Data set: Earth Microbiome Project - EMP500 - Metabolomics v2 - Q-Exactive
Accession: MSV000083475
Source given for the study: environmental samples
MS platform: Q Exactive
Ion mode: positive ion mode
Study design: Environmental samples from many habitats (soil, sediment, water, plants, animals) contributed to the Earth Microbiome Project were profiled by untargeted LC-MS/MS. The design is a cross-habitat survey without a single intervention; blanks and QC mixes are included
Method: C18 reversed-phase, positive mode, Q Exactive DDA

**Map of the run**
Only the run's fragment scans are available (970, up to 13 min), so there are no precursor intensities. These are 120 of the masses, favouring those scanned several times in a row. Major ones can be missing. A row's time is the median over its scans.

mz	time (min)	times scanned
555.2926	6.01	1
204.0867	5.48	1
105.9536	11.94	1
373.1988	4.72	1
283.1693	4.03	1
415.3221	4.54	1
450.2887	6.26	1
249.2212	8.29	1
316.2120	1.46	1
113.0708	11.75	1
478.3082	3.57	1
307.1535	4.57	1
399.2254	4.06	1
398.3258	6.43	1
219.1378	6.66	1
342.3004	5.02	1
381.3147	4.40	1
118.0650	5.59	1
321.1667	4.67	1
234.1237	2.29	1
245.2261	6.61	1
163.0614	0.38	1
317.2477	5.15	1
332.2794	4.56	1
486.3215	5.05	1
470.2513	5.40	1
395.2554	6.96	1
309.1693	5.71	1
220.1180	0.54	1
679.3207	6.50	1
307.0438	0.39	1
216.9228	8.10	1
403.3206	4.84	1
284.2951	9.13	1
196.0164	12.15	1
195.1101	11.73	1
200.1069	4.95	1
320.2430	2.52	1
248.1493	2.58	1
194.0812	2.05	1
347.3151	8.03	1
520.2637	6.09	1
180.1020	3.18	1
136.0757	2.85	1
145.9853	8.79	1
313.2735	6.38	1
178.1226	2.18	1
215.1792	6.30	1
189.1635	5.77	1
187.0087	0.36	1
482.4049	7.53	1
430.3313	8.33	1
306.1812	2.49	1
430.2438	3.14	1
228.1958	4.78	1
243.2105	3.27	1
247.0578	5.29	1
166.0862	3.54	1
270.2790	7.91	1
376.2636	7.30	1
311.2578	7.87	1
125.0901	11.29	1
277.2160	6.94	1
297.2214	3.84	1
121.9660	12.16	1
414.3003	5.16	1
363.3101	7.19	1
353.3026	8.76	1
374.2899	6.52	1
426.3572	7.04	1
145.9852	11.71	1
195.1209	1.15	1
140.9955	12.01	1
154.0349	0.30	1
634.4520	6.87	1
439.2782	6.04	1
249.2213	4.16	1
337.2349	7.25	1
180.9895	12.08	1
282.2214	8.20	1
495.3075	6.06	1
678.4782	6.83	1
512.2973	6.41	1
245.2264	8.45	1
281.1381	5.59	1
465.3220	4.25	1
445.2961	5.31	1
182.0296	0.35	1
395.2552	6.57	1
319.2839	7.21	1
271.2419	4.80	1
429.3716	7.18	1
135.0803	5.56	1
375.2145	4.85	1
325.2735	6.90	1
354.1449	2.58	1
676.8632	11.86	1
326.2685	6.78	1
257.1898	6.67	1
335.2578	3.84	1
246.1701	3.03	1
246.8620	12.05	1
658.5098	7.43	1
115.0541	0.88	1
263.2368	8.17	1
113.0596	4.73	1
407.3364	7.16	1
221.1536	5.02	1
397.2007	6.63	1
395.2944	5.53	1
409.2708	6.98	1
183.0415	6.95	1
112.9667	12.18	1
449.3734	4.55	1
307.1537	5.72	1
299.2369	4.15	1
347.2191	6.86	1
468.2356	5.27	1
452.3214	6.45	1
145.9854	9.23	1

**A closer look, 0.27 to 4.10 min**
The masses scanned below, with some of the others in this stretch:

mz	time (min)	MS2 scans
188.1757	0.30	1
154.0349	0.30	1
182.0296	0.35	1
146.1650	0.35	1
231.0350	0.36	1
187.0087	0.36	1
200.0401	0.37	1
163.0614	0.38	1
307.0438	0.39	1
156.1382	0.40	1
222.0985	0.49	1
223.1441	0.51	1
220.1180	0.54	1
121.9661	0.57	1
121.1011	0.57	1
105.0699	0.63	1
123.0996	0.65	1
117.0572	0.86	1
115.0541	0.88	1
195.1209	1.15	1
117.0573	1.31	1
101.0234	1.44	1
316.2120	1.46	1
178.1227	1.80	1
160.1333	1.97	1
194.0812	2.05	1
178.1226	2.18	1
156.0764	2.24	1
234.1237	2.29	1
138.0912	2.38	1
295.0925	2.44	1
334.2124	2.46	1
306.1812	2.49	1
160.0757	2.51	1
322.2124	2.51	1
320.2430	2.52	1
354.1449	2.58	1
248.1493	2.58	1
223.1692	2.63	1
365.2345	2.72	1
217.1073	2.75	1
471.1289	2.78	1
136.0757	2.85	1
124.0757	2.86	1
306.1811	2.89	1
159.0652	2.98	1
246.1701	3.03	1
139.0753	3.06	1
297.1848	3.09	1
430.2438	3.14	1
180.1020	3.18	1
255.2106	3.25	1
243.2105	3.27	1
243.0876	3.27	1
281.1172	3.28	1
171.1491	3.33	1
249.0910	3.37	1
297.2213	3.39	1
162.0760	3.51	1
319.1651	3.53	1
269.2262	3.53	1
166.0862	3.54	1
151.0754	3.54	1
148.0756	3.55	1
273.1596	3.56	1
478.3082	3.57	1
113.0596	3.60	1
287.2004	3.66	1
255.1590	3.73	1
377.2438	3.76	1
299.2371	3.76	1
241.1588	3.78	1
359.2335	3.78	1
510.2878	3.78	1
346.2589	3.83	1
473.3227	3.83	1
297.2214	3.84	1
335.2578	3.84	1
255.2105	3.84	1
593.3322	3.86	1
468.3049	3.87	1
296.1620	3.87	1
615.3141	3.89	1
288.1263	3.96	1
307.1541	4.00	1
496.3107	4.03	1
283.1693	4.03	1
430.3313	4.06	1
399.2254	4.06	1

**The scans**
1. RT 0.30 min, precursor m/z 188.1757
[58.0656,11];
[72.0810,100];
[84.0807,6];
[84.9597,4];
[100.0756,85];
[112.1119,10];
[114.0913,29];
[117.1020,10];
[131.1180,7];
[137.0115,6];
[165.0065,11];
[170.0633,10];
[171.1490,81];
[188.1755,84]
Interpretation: Putatively N1-Acetylspermidine (C9H21N3O, [M+H]+): CC(=O)NCCCNCCCCN. (Organic acids and derivatives / Carboximidic acids and derivatives).
Annotated peaks: 58.0656 = C3H8N+; 72.0810 = C4H10N+ (*CCCCN); 84.0807 = C5H10N+; 100.0756 = C5H10NO+ (*CCCNC(C)=O); 112.1119 = C7H14N+ (C2H8N2O lost); 114.0913 = C6H12NO+ (C3H10N2 lost); 117.1020 = C5H13N2O+ (*NCCCNC(C)=O); 131.1180 = C6H15N2O+ (*CNCCCNC(C)=O); 171.1490 = C9H19N2O+ (NH3 lost); 188.1755 = C9H22N3O+ precursor

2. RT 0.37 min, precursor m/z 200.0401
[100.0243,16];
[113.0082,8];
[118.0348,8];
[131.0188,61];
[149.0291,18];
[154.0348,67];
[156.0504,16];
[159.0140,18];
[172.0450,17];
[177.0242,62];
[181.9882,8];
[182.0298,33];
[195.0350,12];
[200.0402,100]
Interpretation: Losses from the precursor: H2O to 182.0298, CO to 172.0450, CO2 to 156.0504, CH2O2 to 154.0348. No formula scored well. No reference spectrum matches.

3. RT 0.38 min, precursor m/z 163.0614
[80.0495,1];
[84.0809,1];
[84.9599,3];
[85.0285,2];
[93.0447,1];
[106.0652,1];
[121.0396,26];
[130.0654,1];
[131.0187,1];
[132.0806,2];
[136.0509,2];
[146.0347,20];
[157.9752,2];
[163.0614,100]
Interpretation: Likely formula C7H6N4O ([M+H]+, ion C7H7N4O+).
Annotated peaks: 93.0447 = C5H5N2+ (C2H2N2O lost); 121.0396 = C6H5N2O+ (CH2N2 lost); 136.0509 = C6H6N3O+ (HCN lost); 146.0347 = C7H4N3O+ (NH3 lost); 163.0614 = C7H7N4O+ precursor
Structure candidates for C7H6N4O [M+H]+, most likely first: 15% 2-amino-4aH-pyrido[2,3-d]pyrimidin-4-one, NC1=NC(=O)C2C=CC=NC2=N1; 8% 2-amino-5-methylpyrrolo[2,3-d]pyrimidin-4-one, CC1=C2C(=O)N=C(N)N=C2N=C1; 6% 2-amino-4aH-pyrido[3,4-d]pyrimidin-4-one, NC1=NC(=O)C2C=CN=CC2=N1; 4% 2-amino-3H-pyrido[4,3-d]pyrimidin-4-one, Nc1nc2ccncc2c(=O)[nH]1; 67% none of these

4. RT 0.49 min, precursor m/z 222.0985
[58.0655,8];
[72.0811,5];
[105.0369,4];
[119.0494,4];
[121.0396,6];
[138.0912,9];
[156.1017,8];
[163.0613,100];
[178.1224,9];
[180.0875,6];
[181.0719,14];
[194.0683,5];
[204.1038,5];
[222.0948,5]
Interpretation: Best ion formula, uncertain: C9H12N5O2+.
Annotated peaks: 58.0655 = C3H8N+; 121.0396 = C6H5N2O+; 163.0613 = C7H7N4O+ (C2H5NO lost); 180.0875 = C7H10N5O+ (C2H2O lost); 181.0719 = C7H9N4O2+ (C2H3N lost)

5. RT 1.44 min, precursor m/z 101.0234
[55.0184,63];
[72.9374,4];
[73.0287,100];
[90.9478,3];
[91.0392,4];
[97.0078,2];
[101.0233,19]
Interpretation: The ion is C4H5O3+.
Annotated peaks: 55.0184 = C3H3O+ (CH2O2 lost); 73.0287 = C3H5O2+ (CO lost); 101.0233 = C4H5O3+ precursor

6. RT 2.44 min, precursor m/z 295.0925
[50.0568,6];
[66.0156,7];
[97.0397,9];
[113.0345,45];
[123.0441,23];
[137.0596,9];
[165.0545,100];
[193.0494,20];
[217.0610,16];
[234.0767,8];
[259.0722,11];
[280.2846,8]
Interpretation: Losses from the precursor: 2 H2O to 259.0722. Formula candidates: C13H15N2O6+ 0.90. The first would be C13H14N2O6 as [M+H]+. Under C13H15N2O6+: fragments: 259.0722 C13H11N2O4+, 234.0767 C12H12NO4+, 217.0610 C11H9N2O3+, 193.0494 C10H9O4+, 165.0545 C9H9O3+, 137.0596 C8H9O2+, 123.0441 C7H7O2+, 113.0345 C4H5N2O2+, 97.0397 C4H5N2O+. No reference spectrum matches.

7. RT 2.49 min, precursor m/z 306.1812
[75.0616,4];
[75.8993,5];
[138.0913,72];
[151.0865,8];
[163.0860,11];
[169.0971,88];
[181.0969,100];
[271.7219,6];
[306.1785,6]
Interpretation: Level 4: C16H23N3O3 | [M+H]+.
Annotated peaks: 138.0913 = C8H12NO+; 151.0865 = C8H11N2O+; 163.0860 = C9H11N2O+; 169.0971 = C8H13N2O2+; 181.0969 = C9H13N2O2+; 306.1785 = C16H24N3O3+ precursor

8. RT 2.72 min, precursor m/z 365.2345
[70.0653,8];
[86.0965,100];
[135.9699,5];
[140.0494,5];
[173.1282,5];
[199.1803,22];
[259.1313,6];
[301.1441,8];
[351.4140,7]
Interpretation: By mass alone: 86.0965 C5H12N+, 70.0653 C4H8N+. Formula candidates: C21H34ClN2O+ 0.09. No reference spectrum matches.

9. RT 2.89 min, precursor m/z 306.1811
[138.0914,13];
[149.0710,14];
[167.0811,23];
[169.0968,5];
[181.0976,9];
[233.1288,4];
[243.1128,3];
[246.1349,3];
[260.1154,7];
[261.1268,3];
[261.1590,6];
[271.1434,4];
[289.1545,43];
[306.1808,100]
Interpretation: Best ion formula, uncertain: C16H24N3O3+.
Annotated peaks: 138.0914 = C8H12NO+; 149.0710 = C8H9N2O+; 167.0811 = C8H11N2O2+; 169.0968 = C8H13N2O2+; 181.0976 = C9H13N2O2+; 233.1288 = C13H17N2O2+ (C3H7NO lost); 243.1128 = C14H15N2O2+; 260.1154 = C14H16N2O3+•; 261.1590 = C15H21N2O2+ (CH3NO lost); 271.1434 = C16H19N2O2+ (H2O + NH3 lost); 289.1545 = C16H21N2O3+ (NH3 lost); 306.1808 = C16H24N3O3+ precursor

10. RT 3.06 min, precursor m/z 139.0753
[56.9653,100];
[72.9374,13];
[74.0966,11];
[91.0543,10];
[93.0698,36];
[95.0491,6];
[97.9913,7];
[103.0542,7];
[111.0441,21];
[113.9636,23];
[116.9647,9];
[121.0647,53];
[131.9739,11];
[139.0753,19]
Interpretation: Best ion formula, uncertain: C8H11O2+. Some main peaks are unassigned, so the spectrum may be mixed.

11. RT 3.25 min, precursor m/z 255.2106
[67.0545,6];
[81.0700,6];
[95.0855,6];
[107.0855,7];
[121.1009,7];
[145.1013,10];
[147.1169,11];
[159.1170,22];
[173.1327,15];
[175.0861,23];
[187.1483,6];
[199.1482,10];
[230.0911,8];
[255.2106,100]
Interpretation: The ion is C19H27+. Likely class: Steroids and steroid derivatives.
Annotated peaks: 67.0545 = C5H7+; 81.0700 = C6H9+; 95.0855 = C7H11+; 107.0855 = C8H11+; 121.1009 = C9H13+; 145.1013 = C11H13+; 147.1169 = C11H15+; 159.1170 = C12H15+ (C7H12 lost); 173.1327 = C13H17+ (C6H10 lost); 187.1483 = C14H19+ (C5H8 lost); 199.1482 = C15H19+ (C4H8 lost); 255.2106 = C19H27+ precursor

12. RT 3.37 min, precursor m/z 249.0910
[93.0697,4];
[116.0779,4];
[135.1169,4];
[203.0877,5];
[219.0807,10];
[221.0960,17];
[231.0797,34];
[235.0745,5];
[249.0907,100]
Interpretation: The ion is C17H13O2+.
Annotated peaks: 219.0807 = C16H11O+ (CH2O lost); 221.0960 = C16H13O+ (CO lost); 231.0797 = C17H11O+ (H2O lost); 235.0745 = C16H11O2+ (CH2 lost); 249.0907 = C17H13O2+ precursor

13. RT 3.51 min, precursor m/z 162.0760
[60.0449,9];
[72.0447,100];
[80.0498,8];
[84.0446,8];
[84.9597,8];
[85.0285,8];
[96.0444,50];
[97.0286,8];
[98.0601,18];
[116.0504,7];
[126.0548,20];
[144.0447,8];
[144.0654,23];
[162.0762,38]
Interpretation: The ion is C6H12NO4+. Likely class: Organooxygen compounds.
Annotated peaks: 60.0449 = C2H6NO+; 72.0447 = C3H6NO+ (C3H6O3 lost); 80.0498 = C5H6N+; 84.0446 = C4H6NO+ (C2H6O3 lost); 85.0285 = C4H5O2+ (C2H7NO2 lost); 96.0444 = C5H6NO+; 97.0286 = C5H5O2+; 98.0601 = C5H8NO+ (CH2O2 + H2O lost); 126.0548 = C6H8NO2+ (2 H2O lost); 144.0654 = C6H10NO3+ (H2O lost); 162.0762 = C6H12NO4+ precursor

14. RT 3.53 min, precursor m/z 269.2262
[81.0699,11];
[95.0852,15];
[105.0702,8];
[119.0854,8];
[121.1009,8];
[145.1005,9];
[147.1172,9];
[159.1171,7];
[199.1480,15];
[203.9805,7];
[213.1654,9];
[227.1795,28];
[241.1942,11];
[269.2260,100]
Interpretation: The ion is C20H29+.
Annotated peaks: 81.0699 = C6H9+; 95.0852 = C7H11+; 105.0702 = C8H9+; 119.0854 = C9H11+; 121.1009 = C9H13+; 145.1005 = C11H13+; 147.1172 = C11H15+; 159.1171 = C12H15+; 199.1480 = C15H19+ (C5H10 lost); 227.1795 = C17H23+ (C3H6 lost); 241.1942 = C18H25+ (C2H4 lost); 269.2260 = C20H29+ precursor
Structure candidates, most likely first: 23% Methandriol, CC12CCC(O)CC1=CCC1C2CCC2(C)C1CCC2(C)O as [M+H-2H2O]+; 5% Kaurenal, C=C1CC23CCC4C(C)(C=O)CCCC4(C)C2CCC1C3 as [M+H-H2O]+; 72% none of these

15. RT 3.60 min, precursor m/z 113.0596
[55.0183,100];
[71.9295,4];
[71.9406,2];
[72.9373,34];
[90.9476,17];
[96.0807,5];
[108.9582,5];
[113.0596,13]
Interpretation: The ion is C6H9O2+. A better scan would help confirm this.
Annotated peaks: 55.0183 = C3H3O+ (C3H6O lost); 113.0596 = C6H9O2+ precursor
Structure candidates for C6H10O3 [M+H-H2O]+, most likely first: 8% 2-hydroxypropyl prop-2-enoate, C=CC(=O)OCC(C)O; 3% 3-hydroxypropyl prop-2-enoate, C=CC(=O)OCCCO; 89% none of these

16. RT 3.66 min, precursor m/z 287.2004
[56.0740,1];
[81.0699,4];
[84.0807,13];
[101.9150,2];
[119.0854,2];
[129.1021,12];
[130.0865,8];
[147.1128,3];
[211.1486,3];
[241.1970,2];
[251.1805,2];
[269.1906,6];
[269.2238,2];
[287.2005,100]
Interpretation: Losses from the precursor: H2O to 269.1906, 2 H2O to 251.1805. By mass alone: 119.0854 C9H11+, 84.0807 C5H10N+, 81.0699 C6H9+. No formula scored well. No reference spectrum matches.

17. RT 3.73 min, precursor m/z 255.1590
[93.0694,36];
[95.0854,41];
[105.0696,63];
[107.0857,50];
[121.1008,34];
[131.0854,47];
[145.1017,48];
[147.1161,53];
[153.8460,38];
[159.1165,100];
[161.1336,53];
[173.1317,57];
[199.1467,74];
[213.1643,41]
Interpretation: Likely formula C14H22O4 ([M+H]+, ion C14H23O4+). A better scan would help confirm this.
Annotated peaks: 93.0694 = C7H9+; 95.0854 = C7H11+; 105.0696 = C8H9+; 107.0857 = C8H11+; 121.1008 = C9H13+; 131.0854 = C10H11+; 145.1017 = C11H13+; 147.1161 = C11H15+; 159.1165 = C12H15+; 173.1317 = C13H17+

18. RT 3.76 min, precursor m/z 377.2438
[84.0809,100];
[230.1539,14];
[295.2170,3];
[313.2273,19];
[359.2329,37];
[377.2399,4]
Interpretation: Best ion formula, uncertain: C21H33N2O4+.
Annotated peaks: 84.0809 = C5H10N+; 230.1539 = C15H20NO+; 313.2273 = C20H29N2O+ (CH2O2 + H2O lost); 359.2329 = C21H31N2O3+ (H2O lost); 377.2399 = C21H33N2O4+ precursor

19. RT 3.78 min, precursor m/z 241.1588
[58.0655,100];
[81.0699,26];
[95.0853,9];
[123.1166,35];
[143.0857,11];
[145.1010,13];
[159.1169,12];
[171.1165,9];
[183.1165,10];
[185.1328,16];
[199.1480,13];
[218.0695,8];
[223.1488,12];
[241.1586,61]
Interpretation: Losses from the precursor: H2O to 223.1488, C2H2O to 199.1480. By mass alone: 171.1165 C13H15+, 159.1169 C12H15+, 145.1010 C11H13+, 143.0857 C11H11+, 123.1166 C9H15+, 95.0853 C7H11+, 81.0699 C6H9+. No formula scored well. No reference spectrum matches.

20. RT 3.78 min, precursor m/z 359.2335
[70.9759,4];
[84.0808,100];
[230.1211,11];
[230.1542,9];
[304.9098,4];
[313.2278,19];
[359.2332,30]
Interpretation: The ion is C21H31N2O3+.
Annotated peaks: 84.0808 = C5H10N+; 230.1542 = C15H20NO+; 313.2278 = C20H29N2O+ (CH2O2 lost); 359.2332 = C21H31N2O3+ precursor

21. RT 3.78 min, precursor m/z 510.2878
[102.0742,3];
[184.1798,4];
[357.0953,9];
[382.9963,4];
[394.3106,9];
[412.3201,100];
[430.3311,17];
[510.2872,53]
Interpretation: Best ion formula, uncertain: C27H44NO6S+. Likely class: Steroids and steroid derivatives.
Annotated peaks: 412.3201 = C27H42NO2+ (H2O4S lost); 430.3311 = C27H44NO3+ (SO3 lost); 510.2872 = C27H44NO6S+ precursor

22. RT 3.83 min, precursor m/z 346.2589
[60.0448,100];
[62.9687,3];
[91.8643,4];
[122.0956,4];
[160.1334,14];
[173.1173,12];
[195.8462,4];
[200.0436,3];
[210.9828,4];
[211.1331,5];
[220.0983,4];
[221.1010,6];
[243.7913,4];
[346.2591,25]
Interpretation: Best ion formula, uncertain: C18H36NO5+. A better scan would help confirm this.
Annotated peaks: 60.0448 = C2H6NO+; 160.1334 = C8H18NO2+; 173.1173 = C9H17O3+; 346.2591 = C18H36NO5+ precursor

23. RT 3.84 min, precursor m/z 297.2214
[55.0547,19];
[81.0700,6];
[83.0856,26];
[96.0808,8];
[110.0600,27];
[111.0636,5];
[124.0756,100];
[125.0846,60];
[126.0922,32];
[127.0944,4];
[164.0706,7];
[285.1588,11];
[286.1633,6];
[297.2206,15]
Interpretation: Best ion formula, uncertain: C21H29O+. A better scan would help confirm this. Some main peaks are unassigned, so the spectrum may be mixed.

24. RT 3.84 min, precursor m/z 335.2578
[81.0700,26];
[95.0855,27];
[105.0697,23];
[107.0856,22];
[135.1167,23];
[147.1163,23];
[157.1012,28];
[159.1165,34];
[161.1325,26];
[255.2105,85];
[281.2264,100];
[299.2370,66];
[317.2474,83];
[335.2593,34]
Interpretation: Tentatively 11-Keto-pregnanediol, CC(O)C1CCC2C3CCC4CC(O)CCC4(C)C3C(=O)CC12C or a related isomer (C21H34O3, [M+H]+). Likely class: Steroids and steroid derivatives.
Annotated peaks: 81.0700 = C6H9+; 95.0855 = C7H11+; 105.0697 = C8H9+; 107.0856 = C8H11+; 135.1167 = C10H15+; 147.1163 = C11H15+; 157.1012 = C12H13+; 159.1165 = C12H15+; 161.1325 = C12H17+; 255.2105 = C19H27+; 281.2264 = C21H29+ (3 H2O lost); 299.2370 = C21H31O+ (2 H2O lost); 317.2474 = C21H33O2+ (H2O lost); 335.2593 = C21H35O3+ precursor

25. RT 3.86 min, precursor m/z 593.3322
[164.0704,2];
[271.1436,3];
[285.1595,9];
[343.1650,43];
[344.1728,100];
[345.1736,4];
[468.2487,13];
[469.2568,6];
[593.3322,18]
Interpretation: Likely formula C33H44N4O6 ([M+H]+, ion C33H45N4O6+). Likely class: Tetrapyrroles and derivatives.
Annotated peaks: 285.1595 = C17H21N2O2+; 343.1650 = C19H23N2O4+; 344.1728 = C19H24N2O4+•; 468.2487 = C26H34N3O5+; 593.3322 = C33H45N4O6+ precursor
Structure candidates for C33H44N4O6 [M+H]+, most likely first: 16% CCC1=C(C)C(Cc2[nH]c(C=C3N=C(CC4NC(=O)C(C)C4CC)C(C)=C3CCC(=O)O)c(CCC(=O)O)c2C)NC1=O (in silico); 84% none of these

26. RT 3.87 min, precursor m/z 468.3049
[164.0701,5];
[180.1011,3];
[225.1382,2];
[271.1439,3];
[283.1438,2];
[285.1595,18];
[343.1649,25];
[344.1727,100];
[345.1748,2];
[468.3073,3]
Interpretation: Best ion formula, uncertain: C24H42N3O6+. A better scan would help confirm this. Some main peaks are unassigned, so the spectrum may be mixed.

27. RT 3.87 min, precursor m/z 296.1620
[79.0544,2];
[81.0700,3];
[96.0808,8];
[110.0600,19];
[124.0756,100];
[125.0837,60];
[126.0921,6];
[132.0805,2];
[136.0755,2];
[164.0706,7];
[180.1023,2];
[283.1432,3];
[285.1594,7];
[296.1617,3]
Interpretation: Formula candidates: C12H27NO5P+ 0.65. The first would be C12H26NO5P as [M+H]+. Under C12H27NO5P+: assigned product ions: 164.0706 C9H10NO2+, 126.0921 C7H12NO+, 124.0756 C7H10NO+, 110.0600 C6H8NO+, 96.0808 C6H10N+. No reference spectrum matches.

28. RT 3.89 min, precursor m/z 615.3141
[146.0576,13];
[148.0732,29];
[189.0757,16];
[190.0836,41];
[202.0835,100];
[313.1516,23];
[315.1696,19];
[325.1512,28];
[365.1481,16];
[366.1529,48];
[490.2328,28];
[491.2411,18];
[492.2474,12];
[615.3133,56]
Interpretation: Elutes with scan 25, and the two masses fit one molecule, C33H44N4O6, as [M+H]+ there and [M+Na]+ here. Tentatively Urobilinogen, CCC1=C(C)C(Cc2[nH]c(Cc3[nH]c(CC4NC(=O)C(C)=C4CC)c(C)c3CCC(=O)O)c(CCC(=O)O)c2C)NC1=O (C33H44N4O6, [M+Na]+). Likely class: Tetrapyrroles and derivatives.
Annotated peaks: 146.0576 = C7H9NNaO+; 148.0732 = C7H11NNaO+; 189.0757 = C8H13O5+; 190.0836 = C9H13NNaO2+; 202.0835 = C10H13NNaO2+; 315.1696 = C18H23N2O3+; 366.1529 = C16H22N4O6+•; 615.3133 = C33H44N4NaO6+ precursor
Structure candidates for C33H44N4O6 [M+Na]+, most likely first: 63% Urobilinogen, CCC1=C(C)C(Cc2[nH]c(Cc3[nH]c(CC4NC(=O)C(C)=C4CC)c(C)c3CCC(=O)O)c(CCC(=O)O)c2C)NC1=O; 4% CCC1=C(C)C(Cc2[nH]c(Cc3[nH]c(CC4NC(=O)C(CC)=C4C)c(C)c3CCC(=O)O)c(CCC(=O)O)c2C)NC1=O; 33% none of these

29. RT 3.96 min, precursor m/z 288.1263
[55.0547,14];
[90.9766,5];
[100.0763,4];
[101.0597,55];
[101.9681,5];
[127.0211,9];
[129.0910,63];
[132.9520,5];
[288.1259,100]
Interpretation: Formula candidates: C13H22NO4S+ 0.80. The first would be C13H21NO4S as [M+H]+. Under C13H22NO4S+: peaks explained: 129.0910 C7H13O2+, 127.0211 C6H7OS+, 101.0597 C5H9O2+, 100.0763 C5H10NO+, 55.0547 C4H7+. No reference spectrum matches.

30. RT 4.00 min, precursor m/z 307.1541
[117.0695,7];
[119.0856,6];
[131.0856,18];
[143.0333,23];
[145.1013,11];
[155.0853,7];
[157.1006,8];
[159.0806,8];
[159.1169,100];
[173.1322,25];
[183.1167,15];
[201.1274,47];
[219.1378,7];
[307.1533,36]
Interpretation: The ion is C17H23O5+. Likely class: Prenol lipids.
Annotated peaks: 117.0695 = C9H9+; 119.0856 = C9H11+; 131.0856 = C10H11+; 143.0333 = C6H7O4+; 145.1013 = C11H13+; 155.0853 = C12H11+; 157.1006 = C12H13+; 159.0806 = C11H11O+; 159.1169 = C12H15+; 173.1322 = C13H17+; 183.1167 = C14H15+; 201.1274 = C14H17O+; 219.1378 = C14H19O2+ (C3H4O3 lost); 307.1533 = C17H23O5+ precursor

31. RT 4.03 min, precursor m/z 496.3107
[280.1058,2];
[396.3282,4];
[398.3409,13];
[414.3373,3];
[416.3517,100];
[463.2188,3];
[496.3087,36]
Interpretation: Best ion formula, uncertain: C27H46NO5S+. This ion alone may not settle the call.
Annotated peaks: 398.3409 = C27H44NO+ (H2O4S lost); 416.3517 = C27H46NO2+ (SO3 lost); 496.3087 = C27H46NO5S+ precursor

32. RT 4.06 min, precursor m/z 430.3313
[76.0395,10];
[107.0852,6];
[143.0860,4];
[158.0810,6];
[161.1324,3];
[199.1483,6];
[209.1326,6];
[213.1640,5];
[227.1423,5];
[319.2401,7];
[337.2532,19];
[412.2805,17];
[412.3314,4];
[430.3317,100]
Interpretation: Best ion formula, uncertain: C27H44NO3+.
Annotated peaks: 76.0395 = C2H6NO2+; 107.0852 = C8H11+; 143.0860 = C11H11+; 158.0810 = C7H12NO3+; 161.1324 = C12H17+; 199.1483 = C15H19+; 209.1326 = C16H17+; 213.1640 = C16H21+; 227.1423 = C16H19O+; 337.2532 = C24H33O+; 430.3317 = C27H44NO3+ precursor

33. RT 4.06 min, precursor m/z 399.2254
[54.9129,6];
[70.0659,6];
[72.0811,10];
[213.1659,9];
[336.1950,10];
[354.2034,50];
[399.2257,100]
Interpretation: Best ion formula, uncertain: C21H32N2NaO4+.
Annotated peaks: 70.0659 = C4H8N+; 72.0811 = C4H10N+; 354.2034 = C20H29NNaO3+ (CH3NO lost); 399.2257 = C21H32N2NaO4+ precursor

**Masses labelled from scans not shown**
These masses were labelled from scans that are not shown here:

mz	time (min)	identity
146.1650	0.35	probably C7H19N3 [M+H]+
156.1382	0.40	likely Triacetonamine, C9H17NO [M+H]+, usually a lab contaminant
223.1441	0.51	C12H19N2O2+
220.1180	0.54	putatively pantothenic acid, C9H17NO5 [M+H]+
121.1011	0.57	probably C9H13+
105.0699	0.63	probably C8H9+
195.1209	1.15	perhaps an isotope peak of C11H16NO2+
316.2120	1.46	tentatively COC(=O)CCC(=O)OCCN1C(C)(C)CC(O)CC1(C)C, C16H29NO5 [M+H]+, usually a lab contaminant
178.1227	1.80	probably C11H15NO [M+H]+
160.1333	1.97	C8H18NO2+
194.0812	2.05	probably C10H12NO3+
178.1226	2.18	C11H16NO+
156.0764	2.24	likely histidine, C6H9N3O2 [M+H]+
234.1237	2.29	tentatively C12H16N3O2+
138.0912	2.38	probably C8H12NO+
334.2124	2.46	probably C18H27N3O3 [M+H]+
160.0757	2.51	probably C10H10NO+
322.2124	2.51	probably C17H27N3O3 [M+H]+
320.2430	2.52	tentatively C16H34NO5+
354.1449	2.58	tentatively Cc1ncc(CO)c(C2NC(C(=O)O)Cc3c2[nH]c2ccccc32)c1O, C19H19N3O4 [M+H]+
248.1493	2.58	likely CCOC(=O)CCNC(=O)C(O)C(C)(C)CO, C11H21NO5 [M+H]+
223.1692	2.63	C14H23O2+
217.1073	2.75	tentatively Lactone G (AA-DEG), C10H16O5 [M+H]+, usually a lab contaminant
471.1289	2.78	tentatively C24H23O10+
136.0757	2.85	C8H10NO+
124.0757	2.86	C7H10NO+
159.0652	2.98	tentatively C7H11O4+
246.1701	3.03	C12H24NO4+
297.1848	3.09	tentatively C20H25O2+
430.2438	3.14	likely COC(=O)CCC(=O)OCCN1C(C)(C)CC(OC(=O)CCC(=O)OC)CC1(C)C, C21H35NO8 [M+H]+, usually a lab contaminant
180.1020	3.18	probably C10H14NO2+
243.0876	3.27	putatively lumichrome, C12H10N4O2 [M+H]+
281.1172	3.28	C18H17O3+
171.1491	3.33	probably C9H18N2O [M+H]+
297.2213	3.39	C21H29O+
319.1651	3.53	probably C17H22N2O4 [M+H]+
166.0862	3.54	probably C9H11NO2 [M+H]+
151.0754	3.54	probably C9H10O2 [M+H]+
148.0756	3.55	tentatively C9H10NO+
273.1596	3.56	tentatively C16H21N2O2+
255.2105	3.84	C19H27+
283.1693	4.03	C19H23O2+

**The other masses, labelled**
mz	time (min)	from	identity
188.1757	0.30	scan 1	putatively N1-Acetylspermidine, C9H21N3O [M+H]+
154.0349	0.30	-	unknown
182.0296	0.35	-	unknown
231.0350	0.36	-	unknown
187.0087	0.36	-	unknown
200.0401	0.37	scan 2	unknown
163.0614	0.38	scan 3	probably C7H6N4O [M+H]+
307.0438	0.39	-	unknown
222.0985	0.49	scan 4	tentatively C9H12N5O2+
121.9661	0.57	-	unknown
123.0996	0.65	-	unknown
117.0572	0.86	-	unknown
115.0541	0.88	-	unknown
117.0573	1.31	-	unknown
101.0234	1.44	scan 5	C4H5O3+
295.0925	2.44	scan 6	unknown
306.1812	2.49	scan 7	probably C16H23N3O3 [M+H]+
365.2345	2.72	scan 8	unknown
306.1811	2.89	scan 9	tentatively C16H24N3O3+
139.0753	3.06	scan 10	tentatively C8H11O2+ (the spectrum may be mixed)
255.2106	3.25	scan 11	C19H27+
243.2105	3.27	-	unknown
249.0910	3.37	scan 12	C17H13O2+
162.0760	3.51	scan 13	C6H12NO4+
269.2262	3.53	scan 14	C20H29+
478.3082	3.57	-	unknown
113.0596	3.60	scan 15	probably C6H9O2+
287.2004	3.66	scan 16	unknown
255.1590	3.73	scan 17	probably C14H22O4 [M+H]+
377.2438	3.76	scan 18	tentatively C21H33N2O4+
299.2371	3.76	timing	probably [M+H-2H2O]+ of the molecule that gives 335.2578 (tentatively 11-Keto-pregnanediol or an isomer)
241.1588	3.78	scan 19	unknown
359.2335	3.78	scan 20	C21H31N2O3+
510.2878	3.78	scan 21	tentatively C27H44NO6S+
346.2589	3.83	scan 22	tentatively C18H36NO5+
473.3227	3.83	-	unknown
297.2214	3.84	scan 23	tentatively C21H29O+ (the spectrum may be mixed)
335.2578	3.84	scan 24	tentatively 11-Keto-pregnanediol or an isomer, C21H34O3 [M+H]+
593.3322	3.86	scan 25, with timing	probably [M+H]+ of the molecule that gives 615.3141 (tentatively Urobilinogen)
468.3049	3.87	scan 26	tentatively C24H42N3O6+ (the spectrum may be mixed)
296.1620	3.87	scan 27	unknown
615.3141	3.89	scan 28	tentatively Urobilinogen, C33H44N4O6 [M+Na]+
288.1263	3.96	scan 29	unknown
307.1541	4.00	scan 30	C17H23O5+
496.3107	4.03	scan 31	tentatively C27H46NO5S+
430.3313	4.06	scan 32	tentatively C27H44NO3+
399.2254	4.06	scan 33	tentatively C21H32N2NaO4+

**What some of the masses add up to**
- At 3.84 min, 2 masses probably come from one molecule, tentatively 11-Keto-pregnanediol or an isomer (C21H34O3): 335.2578 [M+H]+ and 299.2371 [M+H-2H2O]+.
- At 3.89 min, 2 masses probably come from one molecule, tentatively Urobilinogen (C33H44N4O6): 615.3141 [M+Na]+ and 593.3322 [M+H]+.